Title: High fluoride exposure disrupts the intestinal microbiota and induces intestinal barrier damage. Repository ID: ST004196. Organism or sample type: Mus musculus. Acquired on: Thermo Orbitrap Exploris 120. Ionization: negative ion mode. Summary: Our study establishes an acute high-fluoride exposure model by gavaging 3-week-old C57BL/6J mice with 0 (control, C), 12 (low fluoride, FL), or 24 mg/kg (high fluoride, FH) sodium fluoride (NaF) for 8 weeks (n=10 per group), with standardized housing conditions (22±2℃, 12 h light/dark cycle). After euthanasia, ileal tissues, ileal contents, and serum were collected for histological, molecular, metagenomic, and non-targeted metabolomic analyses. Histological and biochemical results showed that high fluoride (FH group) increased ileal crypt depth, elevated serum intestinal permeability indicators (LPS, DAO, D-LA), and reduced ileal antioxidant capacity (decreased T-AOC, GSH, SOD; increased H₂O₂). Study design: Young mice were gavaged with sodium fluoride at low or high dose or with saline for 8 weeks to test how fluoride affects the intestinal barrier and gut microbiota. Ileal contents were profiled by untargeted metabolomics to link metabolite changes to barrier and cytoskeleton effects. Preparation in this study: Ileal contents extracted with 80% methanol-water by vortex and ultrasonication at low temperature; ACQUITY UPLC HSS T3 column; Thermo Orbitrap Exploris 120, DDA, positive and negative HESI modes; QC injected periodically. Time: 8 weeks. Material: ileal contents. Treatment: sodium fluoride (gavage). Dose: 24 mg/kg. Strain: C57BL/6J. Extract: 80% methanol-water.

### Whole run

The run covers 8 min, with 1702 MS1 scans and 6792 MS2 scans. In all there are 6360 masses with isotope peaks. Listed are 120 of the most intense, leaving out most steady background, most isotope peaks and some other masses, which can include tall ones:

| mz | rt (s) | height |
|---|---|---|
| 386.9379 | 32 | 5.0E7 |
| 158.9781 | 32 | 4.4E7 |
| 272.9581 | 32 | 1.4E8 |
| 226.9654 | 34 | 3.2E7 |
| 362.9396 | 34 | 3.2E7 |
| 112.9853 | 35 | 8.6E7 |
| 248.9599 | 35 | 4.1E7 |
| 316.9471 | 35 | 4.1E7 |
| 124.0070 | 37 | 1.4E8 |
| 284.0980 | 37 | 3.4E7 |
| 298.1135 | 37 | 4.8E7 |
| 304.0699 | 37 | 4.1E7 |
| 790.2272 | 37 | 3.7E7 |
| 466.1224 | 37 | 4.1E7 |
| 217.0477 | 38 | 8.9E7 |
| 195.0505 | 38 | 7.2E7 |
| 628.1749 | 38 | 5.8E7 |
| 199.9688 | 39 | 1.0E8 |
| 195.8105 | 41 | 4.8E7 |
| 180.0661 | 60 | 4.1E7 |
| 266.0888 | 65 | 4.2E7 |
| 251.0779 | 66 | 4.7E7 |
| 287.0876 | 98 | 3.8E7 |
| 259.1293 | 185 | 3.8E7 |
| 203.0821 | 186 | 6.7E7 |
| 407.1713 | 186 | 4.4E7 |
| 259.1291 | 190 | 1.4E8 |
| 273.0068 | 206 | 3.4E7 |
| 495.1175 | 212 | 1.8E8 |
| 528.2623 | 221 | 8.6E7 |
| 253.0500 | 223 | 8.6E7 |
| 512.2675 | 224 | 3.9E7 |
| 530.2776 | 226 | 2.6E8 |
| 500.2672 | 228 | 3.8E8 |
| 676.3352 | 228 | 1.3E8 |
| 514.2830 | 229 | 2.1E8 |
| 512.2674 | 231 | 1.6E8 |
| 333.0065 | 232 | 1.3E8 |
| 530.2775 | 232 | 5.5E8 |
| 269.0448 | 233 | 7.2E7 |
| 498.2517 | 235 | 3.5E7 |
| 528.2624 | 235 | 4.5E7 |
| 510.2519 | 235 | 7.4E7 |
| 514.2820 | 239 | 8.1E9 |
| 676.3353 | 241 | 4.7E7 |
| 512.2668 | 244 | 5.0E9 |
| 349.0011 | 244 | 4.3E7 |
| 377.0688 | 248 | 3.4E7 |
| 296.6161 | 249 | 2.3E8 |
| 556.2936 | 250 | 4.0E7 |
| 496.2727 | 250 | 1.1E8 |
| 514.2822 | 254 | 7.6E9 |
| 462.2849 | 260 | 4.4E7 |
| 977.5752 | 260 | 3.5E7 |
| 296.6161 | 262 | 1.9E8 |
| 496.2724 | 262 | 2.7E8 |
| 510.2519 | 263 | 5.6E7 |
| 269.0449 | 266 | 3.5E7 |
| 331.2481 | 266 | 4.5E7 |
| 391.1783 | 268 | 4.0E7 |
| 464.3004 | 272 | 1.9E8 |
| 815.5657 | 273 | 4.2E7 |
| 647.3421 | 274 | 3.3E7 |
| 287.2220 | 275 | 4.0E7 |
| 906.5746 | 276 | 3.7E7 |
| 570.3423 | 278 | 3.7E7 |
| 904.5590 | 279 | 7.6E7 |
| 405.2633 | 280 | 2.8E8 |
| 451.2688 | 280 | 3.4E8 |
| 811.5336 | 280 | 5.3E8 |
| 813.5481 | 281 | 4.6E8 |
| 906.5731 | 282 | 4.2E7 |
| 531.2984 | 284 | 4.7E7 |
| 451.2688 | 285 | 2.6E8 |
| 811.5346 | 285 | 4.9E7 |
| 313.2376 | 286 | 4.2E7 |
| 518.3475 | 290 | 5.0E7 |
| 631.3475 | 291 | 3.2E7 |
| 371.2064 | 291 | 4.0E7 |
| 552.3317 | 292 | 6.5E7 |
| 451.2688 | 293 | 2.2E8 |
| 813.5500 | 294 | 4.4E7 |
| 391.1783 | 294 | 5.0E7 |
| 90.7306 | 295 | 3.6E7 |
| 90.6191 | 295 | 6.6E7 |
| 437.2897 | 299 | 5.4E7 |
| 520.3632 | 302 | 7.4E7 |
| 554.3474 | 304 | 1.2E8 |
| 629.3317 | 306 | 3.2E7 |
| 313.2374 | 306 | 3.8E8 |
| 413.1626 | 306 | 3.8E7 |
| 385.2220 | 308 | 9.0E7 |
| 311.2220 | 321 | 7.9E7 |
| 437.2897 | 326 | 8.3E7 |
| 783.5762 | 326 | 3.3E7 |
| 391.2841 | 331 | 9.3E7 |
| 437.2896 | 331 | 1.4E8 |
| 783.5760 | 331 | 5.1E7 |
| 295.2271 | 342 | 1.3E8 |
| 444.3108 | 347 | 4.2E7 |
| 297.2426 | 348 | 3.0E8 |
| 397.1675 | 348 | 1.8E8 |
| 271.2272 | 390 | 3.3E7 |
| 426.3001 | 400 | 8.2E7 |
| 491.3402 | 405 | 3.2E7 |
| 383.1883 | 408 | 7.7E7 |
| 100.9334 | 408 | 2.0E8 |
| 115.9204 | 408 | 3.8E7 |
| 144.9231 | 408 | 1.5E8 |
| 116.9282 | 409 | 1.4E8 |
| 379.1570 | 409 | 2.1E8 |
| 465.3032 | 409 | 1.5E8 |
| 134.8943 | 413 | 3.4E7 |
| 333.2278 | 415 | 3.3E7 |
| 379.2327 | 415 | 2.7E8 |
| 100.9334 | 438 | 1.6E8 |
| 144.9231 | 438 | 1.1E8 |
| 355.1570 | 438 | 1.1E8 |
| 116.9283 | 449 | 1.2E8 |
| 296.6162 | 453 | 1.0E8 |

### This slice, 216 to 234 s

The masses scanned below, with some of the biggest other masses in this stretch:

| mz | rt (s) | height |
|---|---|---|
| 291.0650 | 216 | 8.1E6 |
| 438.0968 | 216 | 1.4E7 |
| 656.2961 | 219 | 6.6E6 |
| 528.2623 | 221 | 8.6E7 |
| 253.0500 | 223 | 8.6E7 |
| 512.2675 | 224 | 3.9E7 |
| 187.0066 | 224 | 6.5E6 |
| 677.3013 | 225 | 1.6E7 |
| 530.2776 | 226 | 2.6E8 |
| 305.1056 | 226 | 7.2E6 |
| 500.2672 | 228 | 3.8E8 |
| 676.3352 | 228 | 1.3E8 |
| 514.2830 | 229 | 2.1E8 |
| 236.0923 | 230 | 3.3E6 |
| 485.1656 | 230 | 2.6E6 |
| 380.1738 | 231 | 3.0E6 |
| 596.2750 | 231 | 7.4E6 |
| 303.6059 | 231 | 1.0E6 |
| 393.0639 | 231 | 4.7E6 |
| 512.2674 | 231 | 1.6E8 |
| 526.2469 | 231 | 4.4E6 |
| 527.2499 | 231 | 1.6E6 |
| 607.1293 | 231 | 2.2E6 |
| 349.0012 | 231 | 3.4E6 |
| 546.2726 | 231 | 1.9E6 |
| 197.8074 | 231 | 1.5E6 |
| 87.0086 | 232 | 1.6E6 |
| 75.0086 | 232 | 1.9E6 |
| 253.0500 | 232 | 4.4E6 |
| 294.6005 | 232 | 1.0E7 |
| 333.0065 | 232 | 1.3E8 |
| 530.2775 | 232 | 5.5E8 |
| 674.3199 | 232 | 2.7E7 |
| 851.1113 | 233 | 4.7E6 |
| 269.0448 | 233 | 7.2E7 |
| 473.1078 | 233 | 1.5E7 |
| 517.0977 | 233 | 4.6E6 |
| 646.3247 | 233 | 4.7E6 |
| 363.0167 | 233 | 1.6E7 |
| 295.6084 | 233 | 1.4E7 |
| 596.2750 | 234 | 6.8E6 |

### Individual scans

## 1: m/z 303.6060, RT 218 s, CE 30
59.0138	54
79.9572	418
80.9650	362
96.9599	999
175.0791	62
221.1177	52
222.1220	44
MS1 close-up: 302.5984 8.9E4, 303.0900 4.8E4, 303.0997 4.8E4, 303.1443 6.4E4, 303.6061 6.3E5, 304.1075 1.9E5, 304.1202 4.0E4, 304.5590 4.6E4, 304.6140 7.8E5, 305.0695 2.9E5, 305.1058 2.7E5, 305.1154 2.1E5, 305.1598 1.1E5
Likely inorganic or metal-containing ion.

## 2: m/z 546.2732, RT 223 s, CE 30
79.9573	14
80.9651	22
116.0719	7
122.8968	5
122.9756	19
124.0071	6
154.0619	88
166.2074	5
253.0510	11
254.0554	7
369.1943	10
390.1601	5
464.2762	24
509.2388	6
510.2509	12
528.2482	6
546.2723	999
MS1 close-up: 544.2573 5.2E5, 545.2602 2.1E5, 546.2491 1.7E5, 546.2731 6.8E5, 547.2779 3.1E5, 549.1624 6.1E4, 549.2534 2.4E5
Tentative composition C26H44NO9S-. Another ion of the same compound would help confirm this.
Annotated peaks: m/z 80.9651 HO3S- | m/z 116.0719 C5H10NO2- | m/z 122.9756 C2H3O4S- | m/z 124.0071 C2H6NO3S- | m/z 253.0510 C15H9O4- | m/z 369.1943 C16H33O7S- (C10H11NO2 lost) | m/z 464.2762 C26H40O7-• | m/z 510.2509 C26H40NO7S- (2 H2O lost) | m/z 546.2723 C26H44NO9S- (precursor)

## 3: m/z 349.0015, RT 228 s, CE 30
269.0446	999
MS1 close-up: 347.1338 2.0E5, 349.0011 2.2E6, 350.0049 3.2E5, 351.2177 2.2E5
C15H9O8S-; most likely C15H10O8S as [M-H]-. No structure assigned.
Annotated peaks: m/z 269.0446 C15H9O5- (SO3 lost)

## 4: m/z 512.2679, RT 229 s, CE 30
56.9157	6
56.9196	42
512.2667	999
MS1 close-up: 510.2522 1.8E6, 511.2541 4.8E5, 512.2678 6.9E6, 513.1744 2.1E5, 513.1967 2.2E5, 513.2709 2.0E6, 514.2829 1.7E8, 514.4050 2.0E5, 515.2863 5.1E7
Tentative composition C26H42NO7S-. Another ion of the same compound would help confirm this.

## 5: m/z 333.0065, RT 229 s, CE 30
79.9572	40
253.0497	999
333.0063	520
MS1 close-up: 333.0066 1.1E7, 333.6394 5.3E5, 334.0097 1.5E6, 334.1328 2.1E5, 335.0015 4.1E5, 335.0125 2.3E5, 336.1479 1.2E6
C15H9O7S-; most likely C15H10O7S as [M-H]-. No structure assigned.
Chance of each structure for C15H10O7S [M-H]-: 0.10 Daidzein 4'-sulfate, O=c1c(-c2ccc(OS(=O)(=O)O)cc2)coc2cc(O)ccc12 | 0.03 [3-(4-hydroxyphenyl)-4-oxochromen-7-yl] hydrogen sulfate, O=c1c(-c2ccc(O)cc2)coc2cc(OS(=O)(=O)O)ccc12 | 0.87 not listed
Annotated peaks: m/z 253.0497 C15H9O4- (SO3 lost) | m/z 333.0063 C15H9O7S- (precursor)

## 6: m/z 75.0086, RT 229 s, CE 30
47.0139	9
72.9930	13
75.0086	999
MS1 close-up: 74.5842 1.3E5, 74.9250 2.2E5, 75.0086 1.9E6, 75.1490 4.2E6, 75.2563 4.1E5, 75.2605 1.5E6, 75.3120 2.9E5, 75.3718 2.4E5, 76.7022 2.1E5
The ion is C2H3O3-. This scan alone may not settle the call. The spectrum may be mixed.

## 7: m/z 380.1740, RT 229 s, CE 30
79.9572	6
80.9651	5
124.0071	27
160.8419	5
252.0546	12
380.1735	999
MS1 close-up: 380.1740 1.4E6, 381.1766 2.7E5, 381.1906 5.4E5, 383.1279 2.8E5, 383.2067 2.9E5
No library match. Ranked ion formulas (unconfirmed): C16H30NO7S-, score 0.75. The first would be C16H31NO7S as [M-H]-. Under C16H30NO7S-: fragments: 252.0546 C8H14NO6S-, 124.0071 C2H6NO3S-, 80.9651 HO3S-.

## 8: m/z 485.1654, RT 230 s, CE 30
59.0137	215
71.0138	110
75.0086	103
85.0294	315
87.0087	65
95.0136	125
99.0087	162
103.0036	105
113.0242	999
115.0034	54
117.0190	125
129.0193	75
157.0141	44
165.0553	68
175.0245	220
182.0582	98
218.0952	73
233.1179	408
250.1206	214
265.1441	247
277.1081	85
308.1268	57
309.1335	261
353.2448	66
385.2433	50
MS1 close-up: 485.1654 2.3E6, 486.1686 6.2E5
C22H29O12-; most likely C22H30O12 as [M-H]-. No structure assigned.
Annotated peaks: m/z 59.0137 C2H3O2- | m/z 71.0138 C3H3O2- | m/z 75.0086 C2H3O3- | m/z 85.0294 C4H5O2- | m/z 87.0087 C3H3O3- | m/z 95.0136 C5H3O2- | m/z 99.0087 C4H3O3- | m/z 103.0036 C3H3O4- | m/z 113.0242 C5H5O3- | m/z 115.0034 C4H3O4- | m/z 117.0190 C4H5O4- | m/z 129.0193 C5H5O4- | m/z 157.0141 C6H5O5- | m/z 165.0553 C9H9O3- | m/z 175.0245 C6H7O6- | m/z 233.1179 C14H17O3- | m/z 250.1206 C14H18O4-• | m/z 265.1441 C15H21O4- | m/z 277.1081 C15H17O5- | m/z 309.1335 C16H21O6- (C6H8O6 lost)

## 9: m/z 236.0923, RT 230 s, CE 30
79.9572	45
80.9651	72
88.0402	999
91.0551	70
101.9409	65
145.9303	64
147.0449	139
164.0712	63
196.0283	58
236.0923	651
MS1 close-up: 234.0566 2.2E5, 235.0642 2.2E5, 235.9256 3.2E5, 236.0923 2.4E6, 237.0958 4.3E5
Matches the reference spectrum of N-lactoyl-phenylalanine. Formula C12H15NO4, ion [M-H]-, structure CC(O)C(=O)NC(Cc1ccccc1)C(=O)O. No standard was run, so an isomer is possible. Class: Carboxylic acids and derivatives.
Annotated peaks: m/z 88.0402 C3H6NO2- (C9H8O2 lost) | m/z 91.0551 C7H7- (*Cc1ccccc1) | m/z 147.0449 C9H7O2- (*C(Cc1ccccc1)C(=O)O) | m/z 164.0712 C9H10NO2- (*NC(Cc1ccccc1)C(=O)O) | m/z 236.0923 C12H14NO4- (precursor)

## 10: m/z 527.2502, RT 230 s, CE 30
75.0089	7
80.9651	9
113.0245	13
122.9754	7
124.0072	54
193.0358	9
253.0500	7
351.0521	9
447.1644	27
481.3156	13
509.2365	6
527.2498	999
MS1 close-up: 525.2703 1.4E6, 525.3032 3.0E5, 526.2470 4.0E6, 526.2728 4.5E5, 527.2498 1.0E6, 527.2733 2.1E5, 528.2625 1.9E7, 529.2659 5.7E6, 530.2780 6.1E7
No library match. No formula scored well. Small ions: 113.0245 C5H5O3-, 75.0089 C2H3O3-. Often a marker: 113.0245 (hexuronic acid or hexose fragment); isomers are possible.

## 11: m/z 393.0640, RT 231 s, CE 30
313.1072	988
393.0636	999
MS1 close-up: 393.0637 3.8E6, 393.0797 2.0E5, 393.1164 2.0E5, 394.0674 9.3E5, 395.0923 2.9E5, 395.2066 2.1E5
The ion is C18H17O8S-.
Annotated peaks: m/z 313.1072 C18H17O5- (SO3 lost) | m/z 393.0636 C18H17O8S- (precursor)

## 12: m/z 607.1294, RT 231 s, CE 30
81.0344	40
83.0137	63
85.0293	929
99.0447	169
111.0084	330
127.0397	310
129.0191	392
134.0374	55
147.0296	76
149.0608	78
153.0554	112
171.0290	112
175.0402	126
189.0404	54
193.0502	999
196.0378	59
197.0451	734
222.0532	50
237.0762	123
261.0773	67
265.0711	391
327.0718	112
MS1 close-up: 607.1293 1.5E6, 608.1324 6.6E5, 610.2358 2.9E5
C27H27O16-; most likely C27H28O16 as [M-H]-. No structure assigned.
Annotated peaks: m/z 81.0344 C5H5O- | m/z 83.0137 C4H3O2- | m/z 85.0293 C4H5O2- | m/z 99.0447 C5H7O2- | m/z 111.0084 C5H3O3- | m/z 127.0397 C6H7O3- | m/z 129.0191 C5H5O4- | m/z 147.0296 C5H7O5- | m/z 149.0608 C9H9O2- | m/z 153.0554 C8H9O3- | m/z 171.0290 C7H7O5- | m/z 175.0402 C10H7O3- | m/z 189.0404 C7H9O6- | m/z 193.0502 C10H9O4- | m/z 197.0451 C9H9O5- | m/z 237.0762 C12H13O5- | m/z 265.0711 C13H13O6- | m/z 327.0718 C14H15O9-

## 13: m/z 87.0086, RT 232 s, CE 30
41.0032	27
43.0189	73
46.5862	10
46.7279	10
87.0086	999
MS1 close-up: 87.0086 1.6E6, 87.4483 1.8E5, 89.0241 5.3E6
The ion is C3H3O3-.
Annotated peaks: m/z 41.0032 C2HO- (CH2O2 lost) | m/z 43.0189 C2H3O- (CO2 lost) | m/z 87.0086 C3H3O3- (precursor)

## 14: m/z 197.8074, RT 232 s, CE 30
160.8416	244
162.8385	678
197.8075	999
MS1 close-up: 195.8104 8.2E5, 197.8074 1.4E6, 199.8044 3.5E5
Likely inorganic or metal-containing ion.

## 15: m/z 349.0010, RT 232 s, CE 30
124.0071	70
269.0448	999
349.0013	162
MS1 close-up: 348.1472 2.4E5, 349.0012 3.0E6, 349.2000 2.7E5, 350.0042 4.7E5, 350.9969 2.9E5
C15H9O8S-; most likely C15H10O8S as [M-H]-. No structure assigned.
Annotated peaks: m/z 269.0448 C15H9O5- (SO3 lost) | m/z 349.0013 C15H9O8S- (precursor)

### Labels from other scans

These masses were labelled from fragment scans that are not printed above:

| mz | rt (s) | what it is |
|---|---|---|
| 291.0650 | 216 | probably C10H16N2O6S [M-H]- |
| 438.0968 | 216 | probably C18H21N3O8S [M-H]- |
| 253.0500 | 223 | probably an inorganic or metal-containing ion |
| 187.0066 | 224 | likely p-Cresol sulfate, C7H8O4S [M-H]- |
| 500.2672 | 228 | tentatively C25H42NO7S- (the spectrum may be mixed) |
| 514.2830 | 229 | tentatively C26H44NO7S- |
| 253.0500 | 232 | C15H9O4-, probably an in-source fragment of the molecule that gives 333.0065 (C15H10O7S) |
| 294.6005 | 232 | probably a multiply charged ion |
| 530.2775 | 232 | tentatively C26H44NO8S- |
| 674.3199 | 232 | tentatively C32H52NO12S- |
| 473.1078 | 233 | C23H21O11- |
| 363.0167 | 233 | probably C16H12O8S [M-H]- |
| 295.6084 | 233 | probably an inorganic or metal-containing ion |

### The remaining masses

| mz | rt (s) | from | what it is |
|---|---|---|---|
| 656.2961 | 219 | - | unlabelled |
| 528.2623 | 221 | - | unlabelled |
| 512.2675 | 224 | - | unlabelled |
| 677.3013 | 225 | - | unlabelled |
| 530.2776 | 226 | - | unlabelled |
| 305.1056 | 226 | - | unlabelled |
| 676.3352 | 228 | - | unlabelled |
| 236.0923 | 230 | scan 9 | putatively N-lactoyl-phenylalanine, C12H15NO4 [M-H]- |
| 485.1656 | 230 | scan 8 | probably C22H30O12 [M-H]- |
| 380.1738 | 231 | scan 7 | unlabelled |
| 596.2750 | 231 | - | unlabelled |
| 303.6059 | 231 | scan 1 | probably an inorganic or metal-containing ion |
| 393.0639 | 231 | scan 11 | C18H17O8S- |
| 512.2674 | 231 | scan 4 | tentatively C26H42NO7S- |
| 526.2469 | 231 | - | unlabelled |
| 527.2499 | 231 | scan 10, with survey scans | probably an isotope peak of 526.2469 |
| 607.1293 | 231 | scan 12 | probably C27H28O16 [M-H]- |
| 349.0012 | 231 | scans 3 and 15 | probably C15H10O8S [M-H]- |
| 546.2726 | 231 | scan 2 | tentatively C26H44NO9S- |
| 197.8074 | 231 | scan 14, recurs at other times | probably an inorganic or metal-containing ion (perhaps background, or a peak's tail) |
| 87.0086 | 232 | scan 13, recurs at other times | C3H3O3- (perhaps background, or a peak's tail) |
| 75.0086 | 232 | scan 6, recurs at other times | probably C2H3O3- (the spectrum may be mixed) (perhaps background, or a peak's tail) |
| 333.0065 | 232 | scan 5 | probably C15H10O7S [M-H]- |
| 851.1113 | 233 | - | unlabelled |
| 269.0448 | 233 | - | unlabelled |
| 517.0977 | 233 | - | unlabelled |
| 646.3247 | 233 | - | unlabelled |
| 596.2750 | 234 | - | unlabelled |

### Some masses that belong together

- At 232 s, 2 masses probably come from one molecule, C15H10O7S: 333.0065 [M-H]- and 253.0500 fragment.